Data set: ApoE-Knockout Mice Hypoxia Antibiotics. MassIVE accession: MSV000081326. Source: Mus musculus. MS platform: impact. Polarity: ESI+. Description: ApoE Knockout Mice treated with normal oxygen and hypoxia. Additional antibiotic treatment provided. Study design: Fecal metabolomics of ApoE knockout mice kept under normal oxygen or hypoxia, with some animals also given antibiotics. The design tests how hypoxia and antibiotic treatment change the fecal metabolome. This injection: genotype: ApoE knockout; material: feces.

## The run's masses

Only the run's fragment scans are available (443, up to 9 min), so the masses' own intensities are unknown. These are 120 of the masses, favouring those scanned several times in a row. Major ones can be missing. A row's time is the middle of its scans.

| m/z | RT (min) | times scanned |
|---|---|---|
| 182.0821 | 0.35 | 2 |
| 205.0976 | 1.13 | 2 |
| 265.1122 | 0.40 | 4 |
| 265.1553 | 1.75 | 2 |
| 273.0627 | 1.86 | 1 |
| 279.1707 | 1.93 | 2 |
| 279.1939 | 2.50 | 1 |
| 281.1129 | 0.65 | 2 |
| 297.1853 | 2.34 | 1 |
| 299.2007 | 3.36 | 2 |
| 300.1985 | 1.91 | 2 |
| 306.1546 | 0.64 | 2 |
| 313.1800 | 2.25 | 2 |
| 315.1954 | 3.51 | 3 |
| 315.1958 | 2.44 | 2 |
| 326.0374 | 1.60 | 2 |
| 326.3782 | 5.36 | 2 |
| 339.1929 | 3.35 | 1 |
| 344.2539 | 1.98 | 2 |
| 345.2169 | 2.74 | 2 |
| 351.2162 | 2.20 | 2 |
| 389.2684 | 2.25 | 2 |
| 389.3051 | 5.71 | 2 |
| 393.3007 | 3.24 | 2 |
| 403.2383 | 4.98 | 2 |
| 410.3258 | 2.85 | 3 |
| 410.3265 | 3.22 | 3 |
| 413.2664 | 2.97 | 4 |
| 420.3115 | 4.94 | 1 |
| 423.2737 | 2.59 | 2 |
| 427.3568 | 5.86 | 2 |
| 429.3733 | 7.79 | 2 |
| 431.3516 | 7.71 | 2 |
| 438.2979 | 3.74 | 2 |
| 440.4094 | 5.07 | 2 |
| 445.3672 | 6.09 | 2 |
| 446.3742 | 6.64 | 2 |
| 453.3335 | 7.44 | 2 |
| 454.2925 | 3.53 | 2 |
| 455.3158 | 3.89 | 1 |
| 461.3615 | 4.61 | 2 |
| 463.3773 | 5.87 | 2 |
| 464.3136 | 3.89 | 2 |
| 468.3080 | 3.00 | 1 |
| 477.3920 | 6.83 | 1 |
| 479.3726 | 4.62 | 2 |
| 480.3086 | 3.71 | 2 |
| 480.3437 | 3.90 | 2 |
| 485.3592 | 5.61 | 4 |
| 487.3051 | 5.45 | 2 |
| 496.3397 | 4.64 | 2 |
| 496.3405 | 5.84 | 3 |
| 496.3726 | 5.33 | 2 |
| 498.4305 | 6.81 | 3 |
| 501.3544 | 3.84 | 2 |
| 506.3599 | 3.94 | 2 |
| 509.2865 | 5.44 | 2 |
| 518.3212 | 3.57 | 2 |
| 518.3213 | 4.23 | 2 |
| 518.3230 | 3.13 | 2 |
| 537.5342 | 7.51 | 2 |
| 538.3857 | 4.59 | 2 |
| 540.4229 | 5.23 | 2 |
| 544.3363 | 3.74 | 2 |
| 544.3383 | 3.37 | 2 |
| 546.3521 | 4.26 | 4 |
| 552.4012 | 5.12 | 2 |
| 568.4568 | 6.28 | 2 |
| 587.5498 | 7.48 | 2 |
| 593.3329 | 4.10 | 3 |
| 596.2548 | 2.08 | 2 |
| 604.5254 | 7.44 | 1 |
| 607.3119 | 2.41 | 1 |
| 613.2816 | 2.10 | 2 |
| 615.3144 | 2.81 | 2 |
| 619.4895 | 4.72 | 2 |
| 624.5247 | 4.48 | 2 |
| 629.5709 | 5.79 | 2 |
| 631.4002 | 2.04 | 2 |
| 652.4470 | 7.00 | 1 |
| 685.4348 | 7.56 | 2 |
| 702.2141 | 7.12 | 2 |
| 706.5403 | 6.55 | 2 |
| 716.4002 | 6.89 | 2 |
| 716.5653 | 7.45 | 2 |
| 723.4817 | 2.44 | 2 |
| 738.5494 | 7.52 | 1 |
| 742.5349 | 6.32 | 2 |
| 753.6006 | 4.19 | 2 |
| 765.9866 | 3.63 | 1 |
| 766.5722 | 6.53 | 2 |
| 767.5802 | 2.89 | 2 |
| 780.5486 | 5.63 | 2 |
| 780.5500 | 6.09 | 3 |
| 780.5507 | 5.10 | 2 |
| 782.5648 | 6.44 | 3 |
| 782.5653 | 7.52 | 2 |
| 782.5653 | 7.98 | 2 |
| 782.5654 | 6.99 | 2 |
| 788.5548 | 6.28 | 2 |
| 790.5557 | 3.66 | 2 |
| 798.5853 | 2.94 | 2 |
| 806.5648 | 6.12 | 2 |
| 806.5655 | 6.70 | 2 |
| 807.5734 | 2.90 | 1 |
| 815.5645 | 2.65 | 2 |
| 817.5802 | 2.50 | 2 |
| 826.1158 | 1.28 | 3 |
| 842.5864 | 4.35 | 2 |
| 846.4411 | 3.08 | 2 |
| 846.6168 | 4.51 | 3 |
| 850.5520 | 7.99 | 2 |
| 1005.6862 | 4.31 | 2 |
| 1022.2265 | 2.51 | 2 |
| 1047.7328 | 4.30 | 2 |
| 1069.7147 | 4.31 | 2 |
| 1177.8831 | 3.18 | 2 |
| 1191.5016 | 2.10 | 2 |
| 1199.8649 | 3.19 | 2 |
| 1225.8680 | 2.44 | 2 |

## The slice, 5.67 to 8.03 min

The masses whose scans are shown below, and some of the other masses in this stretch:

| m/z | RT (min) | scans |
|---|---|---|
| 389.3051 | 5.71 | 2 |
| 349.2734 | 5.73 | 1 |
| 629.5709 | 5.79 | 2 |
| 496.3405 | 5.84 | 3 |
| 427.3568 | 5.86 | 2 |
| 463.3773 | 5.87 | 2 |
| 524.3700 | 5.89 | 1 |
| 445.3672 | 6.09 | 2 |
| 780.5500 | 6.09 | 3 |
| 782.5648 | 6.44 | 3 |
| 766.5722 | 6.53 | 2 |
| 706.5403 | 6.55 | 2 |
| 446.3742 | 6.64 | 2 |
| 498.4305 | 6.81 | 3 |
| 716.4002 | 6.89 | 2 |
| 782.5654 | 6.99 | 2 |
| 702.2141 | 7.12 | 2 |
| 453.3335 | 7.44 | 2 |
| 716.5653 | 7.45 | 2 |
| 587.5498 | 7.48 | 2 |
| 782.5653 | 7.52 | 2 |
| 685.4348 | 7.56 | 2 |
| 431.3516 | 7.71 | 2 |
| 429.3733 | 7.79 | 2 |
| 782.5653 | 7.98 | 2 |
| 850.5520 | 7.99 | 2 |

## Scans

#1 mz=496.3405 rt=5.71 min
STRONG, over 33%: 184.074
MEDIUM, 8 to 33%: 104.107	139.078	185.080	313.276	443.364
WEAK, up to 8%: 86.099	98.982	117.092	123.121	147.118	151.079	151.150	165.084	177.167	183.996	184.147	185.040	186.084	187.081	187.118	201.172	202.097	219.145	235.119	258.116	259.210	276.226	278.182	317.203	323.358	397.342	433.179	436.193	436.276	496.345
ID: Peaks explained: 313.276 C19H37O3+, 184.074 C5H15NO4P+, 104.107 C5H14NO+. Lipid: LPC 16:0 (C24H50NO7P, [M+H]+).

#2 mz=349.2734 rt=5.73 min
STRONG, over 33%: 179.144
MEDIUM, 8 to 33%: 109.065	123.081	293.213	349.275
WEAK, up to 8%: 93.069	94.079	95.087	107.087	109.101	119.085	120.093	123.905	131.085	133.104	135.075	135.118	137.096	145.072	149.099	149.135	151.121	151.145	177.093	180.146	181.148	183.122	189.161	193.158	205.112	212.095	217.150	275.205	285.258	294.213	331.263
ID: Peaks explained: 293.213 C18H29O3+, 179.144 C12H19O+, 123.081 C8H11O+, 109.065 C7H9O+. Composition C22H37O3+; not identified further. Confidence 0.90.

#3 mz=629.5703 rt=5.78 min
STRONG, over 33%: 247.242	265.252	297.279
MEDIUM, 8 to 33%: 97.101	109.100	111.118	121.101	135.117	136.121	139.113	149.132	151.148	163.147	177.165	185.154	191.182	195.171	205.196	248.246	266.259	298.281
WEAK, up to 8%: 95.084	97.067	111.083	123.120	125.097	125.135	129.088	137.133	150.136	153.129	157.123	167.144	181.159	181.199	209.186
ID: Assigned ions: 297.279 C19H37O2+, 265.252 C18H33O+, 247.242 C18H31+, 135.117 C10H15+. Composition C38H77O6+; not identified further. Confidence 0.99. Class: Fatty Acyls.

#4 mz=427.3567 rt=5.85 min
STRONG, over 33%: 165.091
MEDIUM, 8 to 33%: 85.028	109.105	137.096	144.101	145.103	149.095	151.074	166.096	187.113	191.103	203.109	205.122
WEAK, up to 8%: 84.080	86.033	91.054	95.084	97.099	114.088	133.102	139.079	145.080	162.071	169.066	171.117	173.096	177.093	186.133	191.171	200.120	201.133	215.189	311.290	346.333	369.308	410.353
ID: Assigned ions: 165.091 C10H13O2+, 145.103 C11H13+, 85.028 C4H5O2+. Composition C29H47O2+; not identified further. Confidence 0.92. Class: Prenol lipids.

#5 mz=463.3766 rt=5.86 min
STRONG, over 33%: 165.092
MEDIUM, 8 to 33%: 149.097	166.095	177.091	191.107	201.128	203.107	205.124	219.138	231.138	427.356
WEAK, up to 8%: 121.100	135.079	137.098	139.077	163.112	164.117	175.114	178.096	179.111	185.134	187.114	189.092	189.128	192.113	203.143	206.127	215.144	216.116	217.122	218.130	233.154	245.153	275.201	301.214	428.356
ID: Assigned product ions: 205.124 C13H17O2+, 177.091 C11H13O2+, 165.092 C10H13O2+. Likely formula C29H50O4 ([M+H]+, ion C29H51O4+). Confidence 0.96.
Possible structures for C29H50O4 [M+H]+ (probability):
Cc1c(C)c2c(c(C)c1O)CCC(C)(CCCC(C)CCCC(C)(O)CCCC(C)(C)O)O2: 22%
Cc1c(C)c2c(c(C)c1O)CCC(C)(CCCC(C)CC(O)CC(C)CCCC(C)(C)O)O2: 5%
CC1=C(C)C(=O)C(CCC(C)(O)CCCC(C)CCCC(C)CCCC(C)CO)=C(C)C1=O: 4%
none of these: 69%

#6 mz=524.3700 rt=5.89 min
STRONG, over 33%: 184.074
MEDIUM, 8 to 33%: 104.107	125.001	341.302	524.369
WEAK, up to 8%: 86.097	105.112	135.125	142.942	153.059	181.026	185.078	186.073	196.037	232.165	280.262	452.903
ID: Assigned product ions: 184.074 C5H15NO4P+, 125.001 C2H6O4P+, 104.107 C5H14NO+, 86.097 C5H12N+. LPC 18:0, C26H54NO7P, [M+H]+; lysophosphatidylcholine by its class-specific fragments.

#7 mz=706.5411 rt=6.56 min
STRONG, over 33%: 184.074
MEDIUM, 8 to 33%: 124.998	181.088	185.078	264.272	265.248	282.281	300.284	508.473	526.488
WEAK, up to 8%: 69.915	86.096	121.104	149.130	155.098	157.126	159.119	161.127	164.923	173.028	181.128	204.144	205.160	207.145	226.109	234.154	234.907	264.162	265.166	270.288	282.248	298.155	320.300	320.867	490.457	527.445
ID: Fragment formulas: 282.281 C18H36NO+, 184.074 C5H15NO4P+. Lipid: PC 30:0 (C38H76NO8P, [M+H]+).

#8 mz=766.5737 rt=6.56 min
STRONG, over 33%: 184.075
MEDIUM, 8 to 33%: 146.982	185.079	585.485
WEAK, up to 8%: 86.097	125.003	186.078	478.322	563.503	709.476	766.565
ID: Peaks explained: 563.503 C36H67O4+, 86.097 C5H12N+. Composition C44H81NO7P+; not identified further. Confidence 0.98. Class: Glycerophospholipids.

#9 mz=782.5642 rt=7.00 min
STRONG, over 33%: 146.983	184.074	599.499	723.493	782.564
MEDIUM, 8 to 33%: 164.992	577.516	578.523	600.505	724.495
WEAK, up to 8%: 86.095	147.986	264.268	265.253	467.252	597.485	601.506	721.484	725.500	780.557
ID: Fragment formulas: 724.495 C38H72NNaO8P+, 723.493 C39H73NaO8P+, 467.252 C23H41NaO6P+, 164.992 C2H7NaO5P+, 146.983 C2H5NaO4P+. Composition C42H82NNaO8P+; not identified further. Confidence 1.00. Class: Glycerophospholipids.

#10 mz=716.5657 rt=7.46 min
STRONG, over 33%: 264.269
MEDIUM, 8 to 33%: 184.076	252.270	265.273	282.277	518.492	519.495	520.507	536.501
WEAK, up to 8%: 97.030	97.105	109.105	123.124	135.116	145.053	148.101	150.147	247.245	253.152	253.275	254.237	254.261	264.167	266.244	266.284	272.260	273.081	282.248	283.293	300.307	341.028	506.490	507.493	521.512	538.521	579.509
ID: Level 3: C40H77NO9 | [M+H]+ | HexCer 34:1;O3 or isomer. Only the total of carbons and double bonds is known. Class: hexosylceramide.

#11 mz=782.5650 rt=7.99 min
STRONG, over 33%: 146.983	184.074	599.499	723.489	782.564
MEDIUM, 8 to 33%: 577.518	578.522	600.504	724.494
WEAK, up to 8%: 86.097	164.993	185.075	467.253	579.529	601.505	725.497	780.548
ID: Fragment formulas: 723.489 C39H73NaO8P+, 164.993 C2H7NaO5P+, 146.983 C2H5NaO4P+. Composition C42H82NNaO8P+; not identified further. Confidence 1.00. Class: Glycerophospholipids.

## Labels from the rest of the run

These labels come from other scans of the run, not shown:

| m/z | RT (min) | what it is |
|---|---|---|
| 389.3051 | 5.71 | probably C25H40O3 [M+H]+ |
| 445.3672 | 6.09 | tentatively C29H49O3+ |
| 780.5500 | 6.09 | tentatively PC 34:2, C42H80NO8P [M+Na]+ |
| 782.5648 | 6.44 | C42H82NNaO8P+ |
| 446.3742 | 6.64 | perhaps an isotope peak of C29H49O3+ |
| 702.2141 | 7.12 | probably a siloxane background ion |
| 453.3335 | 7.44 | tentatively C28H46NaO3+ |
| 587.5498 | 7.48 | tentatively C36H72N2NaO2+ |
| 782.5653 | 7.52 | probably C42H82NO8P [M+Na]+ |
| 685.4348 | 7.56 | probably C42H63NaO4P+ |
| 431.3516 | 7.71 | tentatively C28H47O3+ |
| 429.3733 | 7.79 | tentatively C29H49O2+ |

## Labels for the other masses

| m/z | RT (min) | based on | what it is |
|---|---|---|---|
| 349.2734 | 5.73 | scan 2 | C22H37O3+ |
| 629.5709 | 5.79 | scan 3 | C38H77O6+ |
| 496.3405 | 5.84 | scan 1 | LPC 16:0, C24H50NO7P [M+H]+ |
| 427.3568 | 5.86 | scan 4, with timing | probably [M+H-2H2O]+ of the molecule that gives 463.3773 (C29H50O4) |
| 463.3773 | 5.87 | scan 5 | probably C29H50O4 [M+H]+ |
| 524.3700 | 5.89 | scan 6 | LPC 18:0, C26H54NO7P [M+H]+ |
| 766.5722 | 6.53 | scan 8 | C44H81NO7P+ |
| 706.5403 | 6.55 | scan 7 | PC 30:0, C38H76NO8P [M+H]+ |
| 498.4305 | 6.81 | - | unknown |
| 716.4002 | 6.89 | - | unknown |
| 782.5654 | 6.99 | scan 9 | C42H82NNaO8P+ |
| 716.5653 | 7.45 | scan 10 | tentatively HexCer 34:1;O3 or an isomer, C40H77NO9 [M+H]+ |
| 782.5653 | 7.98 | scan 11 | C42H82NNaO8P+ |
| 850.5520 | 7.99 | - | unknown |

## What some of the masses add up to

- At 5.87 min, 2 masses probably come from one molecule, C29H50O4: 463.3773 [M+H]+ and 427.3568 [M+H-2H2O]+.